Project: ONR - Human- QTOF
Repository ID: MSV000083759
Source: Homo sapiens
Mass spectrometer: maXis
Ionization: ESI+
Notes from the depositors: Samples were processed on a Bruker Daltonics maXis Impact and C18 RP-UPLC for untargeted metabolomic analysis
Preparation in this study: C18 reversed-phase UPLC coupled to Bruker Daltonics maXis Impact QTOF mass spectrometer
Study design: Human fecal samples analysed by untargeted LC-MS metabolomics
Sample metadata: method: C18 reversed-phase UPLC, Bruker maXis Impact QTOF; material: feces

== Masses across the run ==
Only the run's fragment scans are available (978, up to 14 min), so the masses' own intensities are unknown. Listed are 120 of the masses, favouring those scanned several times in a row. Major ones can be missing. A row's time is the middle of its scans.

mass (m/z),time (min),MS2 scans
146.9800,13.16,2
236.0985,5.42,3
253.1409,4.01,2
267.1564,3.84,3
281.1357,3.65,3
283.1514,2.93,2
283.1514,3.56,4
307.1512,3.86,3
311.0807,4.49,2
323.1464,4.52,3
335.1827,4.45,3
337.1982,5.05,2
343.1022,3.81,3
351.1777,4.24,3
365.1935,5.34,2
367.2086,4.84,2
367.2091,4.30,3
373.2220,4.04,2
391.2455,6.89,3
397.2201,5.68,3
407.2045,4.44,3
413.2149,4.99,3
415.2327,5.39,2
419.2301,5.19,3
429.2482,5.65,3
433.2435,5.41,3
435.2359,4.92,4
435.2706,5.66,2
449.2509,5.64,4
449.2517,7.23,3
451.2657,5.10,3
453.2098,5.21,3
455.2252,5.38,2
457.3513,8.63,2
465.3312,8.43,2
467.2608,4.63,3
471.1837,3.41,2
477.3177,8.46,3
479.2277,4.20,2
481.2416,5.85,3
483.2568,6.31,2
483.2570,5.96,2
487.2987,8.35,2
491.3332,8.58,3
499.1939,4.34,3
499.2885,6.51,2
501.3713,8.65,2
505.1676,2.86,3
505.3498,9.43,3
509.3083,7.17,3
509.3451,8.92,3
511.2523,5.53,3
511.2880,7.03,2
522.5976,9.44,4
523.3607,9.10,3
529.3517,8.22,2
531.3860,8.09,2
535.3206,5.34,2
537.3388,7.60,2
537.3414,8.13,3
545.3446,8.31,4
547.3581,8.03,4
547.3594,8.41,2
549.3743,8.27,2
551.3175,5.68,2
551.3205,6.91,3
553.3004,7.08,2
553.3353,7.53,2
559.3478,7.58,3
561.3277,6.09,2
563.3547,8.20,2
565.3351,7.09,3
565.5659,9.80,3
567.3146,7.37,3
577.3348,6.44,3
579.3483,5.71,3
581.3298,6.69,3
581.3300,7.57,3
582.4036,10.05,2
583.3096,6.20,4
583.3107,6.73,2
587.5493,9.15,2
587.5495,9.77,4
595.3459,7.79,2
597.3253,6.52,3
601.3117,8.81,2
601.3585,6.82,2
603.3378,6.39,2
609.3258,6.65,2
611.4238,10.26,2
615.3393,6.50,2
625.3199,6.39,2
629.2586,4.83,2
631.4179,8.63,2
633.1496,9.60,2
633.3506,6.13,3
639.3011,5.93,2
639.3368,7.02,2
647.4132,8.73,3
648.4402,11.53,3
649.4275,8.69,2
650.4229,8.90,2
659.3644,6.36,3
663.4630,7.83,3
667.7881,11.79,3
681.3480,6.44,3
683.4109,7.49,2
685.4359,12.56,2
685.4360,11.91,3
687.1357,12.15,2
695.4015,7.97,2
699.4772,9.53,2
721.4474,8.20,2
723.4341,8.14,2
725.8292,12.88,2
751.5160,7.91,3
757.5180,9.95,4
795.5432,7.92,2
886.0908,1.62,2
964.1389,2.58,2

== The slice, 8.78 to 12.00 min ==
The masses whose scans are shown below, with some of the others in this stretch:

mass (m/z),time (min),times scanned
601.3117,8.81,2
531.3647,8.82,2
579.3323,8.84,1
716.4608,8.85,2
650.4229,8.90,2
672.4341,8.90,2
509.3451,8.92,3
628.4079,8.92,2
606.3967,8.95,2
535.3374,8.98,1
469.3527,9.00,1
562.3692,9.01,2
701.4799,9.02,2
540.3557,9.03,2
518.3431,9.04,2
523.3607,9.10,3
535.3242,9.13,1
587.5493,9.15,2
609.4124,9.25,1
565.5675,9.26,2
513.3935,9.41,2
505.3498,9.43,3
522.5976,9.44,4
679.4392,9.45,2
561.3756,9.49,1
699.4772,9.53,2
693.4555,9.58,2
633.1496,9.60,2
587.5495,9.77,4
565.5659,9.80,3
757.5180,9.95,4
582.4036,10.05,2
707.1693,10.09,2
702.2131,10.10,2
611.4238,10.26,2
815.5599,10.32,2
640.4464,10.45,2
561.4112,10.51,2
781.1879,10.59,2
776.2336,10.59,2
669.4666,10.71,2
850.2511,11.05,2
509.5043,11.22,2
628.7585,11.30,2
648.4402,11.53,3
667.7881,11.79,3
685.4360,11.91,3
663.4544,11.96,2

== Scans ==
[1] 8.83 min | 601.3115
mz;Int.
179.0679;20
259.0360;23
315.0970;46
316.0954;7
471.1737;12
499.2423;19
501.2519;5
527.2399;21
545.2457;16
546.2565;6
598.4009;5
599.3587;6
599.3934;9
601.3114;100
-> Likely formula C28H51O10P ([M+Na]+, ion C28H51NaO10P+).

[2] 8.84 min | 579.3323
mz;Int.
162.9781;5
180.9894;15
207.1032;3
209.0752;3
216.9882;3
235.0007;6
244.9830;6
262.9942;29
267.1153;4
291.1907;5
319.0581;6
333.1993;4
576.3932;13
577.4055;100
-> Appears at about the same time as scan 1, and together they fit one molecule, C28H51O10P, as [M+Na]+ there and [M+H]+ here. The ion is then C28H52O10P+.

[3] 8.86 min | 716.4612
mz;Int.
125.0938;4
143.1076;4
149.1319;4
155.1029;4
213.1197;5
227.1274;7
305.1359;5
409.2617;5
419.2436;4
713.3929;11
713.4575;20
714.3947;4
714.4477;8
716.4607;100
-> Tentative composition C34H70NO12S+. A better scan would help confirm this.

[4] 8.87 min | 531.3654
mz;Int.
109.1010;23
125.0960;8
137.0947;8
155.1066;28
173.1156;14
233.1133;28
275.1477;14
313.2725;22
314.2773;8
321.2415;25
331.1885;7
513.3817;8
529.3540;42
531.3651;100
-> Likely formula C30H52O6 ([M+Na]+, ion C30H52NaO6+).

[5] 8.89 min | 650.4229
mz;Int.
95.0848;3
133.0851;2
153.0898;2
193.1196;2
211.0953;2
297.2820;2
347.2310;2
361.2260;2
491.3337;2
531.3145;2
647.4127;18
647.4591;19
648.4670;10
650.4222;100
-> Not annotated.

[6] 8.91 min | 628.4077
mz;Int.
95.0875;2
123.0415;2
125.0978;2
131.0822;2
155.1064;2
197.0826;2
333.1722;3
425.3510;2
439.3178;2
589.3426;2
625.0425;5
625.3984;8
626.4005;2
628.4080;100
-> Tentative composition C30H62NO10S+. A better scan would help confirm this.

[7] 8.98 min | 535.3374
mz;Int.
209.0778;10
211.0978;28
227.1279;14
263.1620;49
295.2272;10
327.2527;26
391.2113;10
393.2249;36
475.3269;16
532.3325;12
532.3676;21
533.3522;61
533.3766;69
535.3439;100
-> Tentative composition C32H48NaO5+. Another ion of the same compound would help confirm this.

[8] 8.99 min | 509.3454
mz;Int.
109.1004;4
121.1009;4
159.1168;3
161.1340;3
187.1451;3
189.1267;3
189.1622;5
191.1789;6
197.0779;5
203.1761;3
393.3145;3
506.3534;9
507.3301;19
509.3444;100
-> Fragments with one fitting formula: 159.1168 C12H15+, 121.1009 C9H13+.

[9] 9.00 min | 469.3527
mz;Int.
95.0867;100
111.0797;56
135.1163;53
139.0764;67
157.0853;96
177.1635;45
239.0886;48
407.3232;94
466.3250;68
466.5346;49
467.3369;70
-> Tentative composition C27H49O6+. A better scan would help confirm this.

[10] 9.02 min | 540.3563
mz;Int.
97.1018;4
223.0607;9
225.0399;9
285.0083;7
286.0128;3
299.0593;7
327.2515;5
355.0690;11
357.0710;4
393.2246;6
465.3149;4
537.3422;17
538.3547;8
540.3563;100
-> Fragments with one fitting formula: 97.1018 C7H13+.

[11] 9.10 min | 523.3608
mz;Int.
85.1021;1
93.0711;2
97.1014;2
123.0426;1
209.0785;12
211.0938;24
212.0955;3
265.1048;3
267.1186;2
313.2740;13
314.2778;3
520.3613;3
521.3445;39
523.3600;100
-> The ion is C28H52NaO7+. Likely class: Glycerolipids.

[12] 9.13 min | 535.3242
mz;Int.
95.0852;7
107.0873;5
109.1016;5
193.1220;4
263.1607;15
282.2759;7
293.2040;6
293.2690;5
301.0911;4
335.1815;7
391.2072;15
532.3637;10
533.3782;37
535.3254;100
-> Fragments with one fitting formula: 109.1016 C8H13+, 95.0852 C7H11+.

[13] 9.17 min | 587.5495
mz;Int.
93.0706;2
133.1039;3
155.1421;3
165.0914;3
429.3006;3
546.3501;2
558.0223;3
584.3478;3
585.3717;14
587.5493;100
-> The ion is C36H72N2NaO2+. Another ion of the same compound would help confirm this.

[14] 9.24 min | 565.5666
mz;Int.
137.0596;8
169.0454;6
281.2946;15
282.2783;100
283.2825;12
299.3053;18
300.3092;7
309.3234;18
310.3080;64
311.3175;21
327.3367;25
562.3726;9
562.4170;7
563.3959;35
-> [M+H]+ of C36H72N2O2; probably N-[2-(hexadecanoylamino)ethyl]octadecanamide, CCCCCCCCCCCCCCCCCC(=O)NCCNC(=O)CCCCCCCCCCCCCCC or a near isomer.

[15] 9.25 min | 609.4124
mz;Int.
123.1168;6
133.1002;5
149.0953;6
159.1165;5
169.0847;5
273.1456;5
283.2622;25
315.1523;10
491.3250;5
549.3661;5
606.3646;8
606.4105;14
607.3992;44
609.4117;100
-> Fragments with one fitting formula: 159.1165 C12H15+, 123.1168 C9H15+.

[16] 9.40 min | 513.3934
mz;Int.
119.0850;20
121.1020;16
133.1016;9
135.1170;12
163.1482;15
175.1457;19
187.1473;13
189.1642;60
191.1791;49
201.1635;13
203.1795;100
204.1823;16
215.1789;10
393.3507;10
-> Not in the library, but it fragments like Oleanolic acid 3-acetate (CC(=O)OC1CCC2(C)C(CCC3(C)C2CC=C2C4CC(C)(C)CCC4(C(=O)O)CCC23C)C1(C)C) offset by +14.0157 = +CH2. So [M+H]+ of C33H52O4. The formula is firmer than the structure.

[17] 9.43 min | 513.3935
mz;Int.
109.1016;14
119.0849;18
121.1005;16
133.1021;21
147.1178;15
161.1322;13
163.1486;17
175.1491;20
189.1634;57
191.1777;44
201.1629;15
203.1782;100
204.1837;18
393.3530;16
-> The ion is C33H53O4+. Likely class: Prenol lipids.

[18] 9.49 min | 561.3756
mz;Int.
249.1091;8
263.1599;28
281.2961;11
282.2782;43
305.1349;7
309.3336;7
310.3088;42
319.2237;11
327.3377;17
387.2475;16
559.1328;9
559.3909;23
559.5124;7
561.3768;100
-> Formula candidates: C28H53N2O9+, score 0.11.

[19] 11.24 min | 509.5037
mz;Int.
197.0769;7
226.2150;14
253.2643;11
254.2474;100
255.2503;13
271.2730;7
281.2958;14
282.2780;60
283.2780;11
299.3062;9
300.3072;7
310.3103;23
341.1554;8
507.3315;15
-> Likely formula C32H64N2O2 ([M+H]+, ion C32H65N2O2+). Likely class: Fatty Acyls.
Possible structures for C32H64N2O2 [M+H]+ (probability): N-[2-(tetradecanoylamino)ethyl]hexadecanamide, CCCCCCCCCCCCCCCC(=O)NCCNC(=O)CCCCCCCCCCCCC: 0.50; something else: 0.50

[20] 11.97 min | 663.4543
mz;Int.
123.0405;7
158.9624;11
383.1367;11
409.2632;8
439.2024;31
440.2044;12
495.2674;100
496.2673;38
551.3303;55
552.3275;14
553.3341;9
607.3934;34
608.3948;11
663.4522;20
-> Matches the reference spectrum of Tris(2,4-di-tert-butylphenyl)phosphate. Formula C42H63O4P, ion [M+H]+, structure CC(C)(C)c1ccc(OP(=O)(Oc2ccc(C(C)(C)C)cc2C(C)(C)C)Oc2ccc(C(C)(C)C)cc2C(C)(C)C)c(C(C)(C)C)c1. Compound class: Organic acids and derivatives / Organic phosphoric acids and derivatives.

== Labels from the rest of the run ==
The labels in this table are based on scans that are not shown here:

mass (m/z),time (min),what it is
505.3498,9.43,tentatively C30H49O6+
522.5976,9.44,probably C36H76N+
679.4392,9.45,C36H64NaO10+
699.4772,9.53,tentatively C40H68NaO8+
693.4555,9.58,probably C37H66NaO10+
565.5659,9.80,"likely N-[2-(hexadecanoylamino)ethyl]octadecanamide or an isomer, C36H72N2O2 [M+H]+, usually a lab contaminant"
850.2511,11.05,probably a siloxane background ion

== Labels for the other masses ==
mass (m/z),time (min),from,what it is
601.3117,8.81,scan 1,probably C28H51O10P [M+Na]+
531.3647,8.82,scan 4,probably C30H52O6 [M+Na]+
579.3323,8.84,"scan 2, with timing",probably [M+H]+ of the molecule that gives 601.3117 (C28H51O10P)
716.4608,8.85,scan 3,"tentatively C34H70NO12S+, in a PEG-type series, so probably a contaminant"
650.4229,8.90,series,"likely a PEG-type polymer or detergent, one of a series 44.026 Da apart in neutral mass"
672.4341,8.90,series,"likely a PEG-type polymer or detergent, one of a series 44.026 Da apart in neutral mass"
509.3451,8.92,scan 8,no label
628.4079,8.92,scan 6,"tentatively C30H62NO10S+, in a PEG-type series, so probably a contaminant"
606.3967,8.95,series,"likely a PEG-type polymer or detergent, one of a series 44.026 Da apart in neutral mass"
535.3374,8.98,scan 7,tentatively C32H48NaO5+
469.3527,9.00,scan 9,tentatively C27H49O6+
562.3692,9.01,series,"likely a PEG-type polymer or detergent, one of a series 44.026 Da apart in neutral mass"
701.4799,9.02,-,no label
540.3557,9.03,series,"likely a PEG-type polymer or detergent, one of a series 44.026 Da apart in neutral mass"
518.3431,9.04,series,"likely a PEG-type polymer or detergent, one of a series 44.026 Da apart in neutral mass"
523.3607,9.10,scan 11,C28H52NaO7+
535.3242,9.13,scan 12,no label
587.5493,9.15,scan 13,probably C36H72N2NaO2+
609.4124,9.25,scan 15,no label
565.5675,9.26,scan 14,"likely N-[2-(hexadecanoylamino)ethyl]octadecanamide or an isomer, C36H72N2O2 [M+H]+, usually a lab contaminant"
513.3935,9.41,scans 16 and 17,probably C33H52O4 [M+H]+
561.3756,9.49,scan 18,no label
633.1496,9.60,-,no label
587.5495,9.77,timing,"probably [M+Na]+ of the molecule that gives 565.5659 (likely N-[2-(hexadecanoylamino)ethyl]octadecanamide or an isomer), usually a lab contaminant"
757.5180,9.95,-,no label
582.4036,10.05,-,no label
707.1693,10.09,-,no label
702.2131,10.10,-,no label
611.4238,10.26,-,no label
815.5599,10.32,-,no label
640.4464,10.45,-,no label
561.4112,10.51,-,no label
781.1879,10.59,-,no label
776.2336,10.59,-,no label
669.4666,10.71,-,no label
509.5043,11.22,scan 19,probably C32H64N2O2 [M+H]+
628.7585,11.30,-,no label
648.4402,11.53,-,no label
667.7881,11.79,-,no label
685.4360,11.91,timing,"probably [M+Na]+ of the molecule that gives 663.4544 (putatively Tris(2,4-di-tert-butylphenyl)phosphate), usually a lab contaminant"
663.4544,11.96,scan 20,"putatively Tris(2,4-di-tert-butylphenyl)phosphate, C42H63O4P [M+H]+, usually a lab contaminant"

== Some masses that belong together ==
- At 8.81 min, 2 masses probably come from one molecule, C28H51O10P: 601.3117 [M+Na]+ and 579.3323 [M+H]+.
- At 9.80 min, 2 masses probably come from one molecule, likely N-[2-(hexadecanoylamino)ethyl]octadecanamide or an isomer (C36H72N2O2), usually a lab contaminant: 565.5659 [M+H]+ and 587.5495 [M+Na]+.
- At 11.96 min, 2 masses probably come from one molecule, putatively Tris(2,4-di-tert-butylphenyl)phosphate (C42H63O4P), usually a lab contaminant: 663.4544 [M+H]+ and 685.4360 [M+Na]+.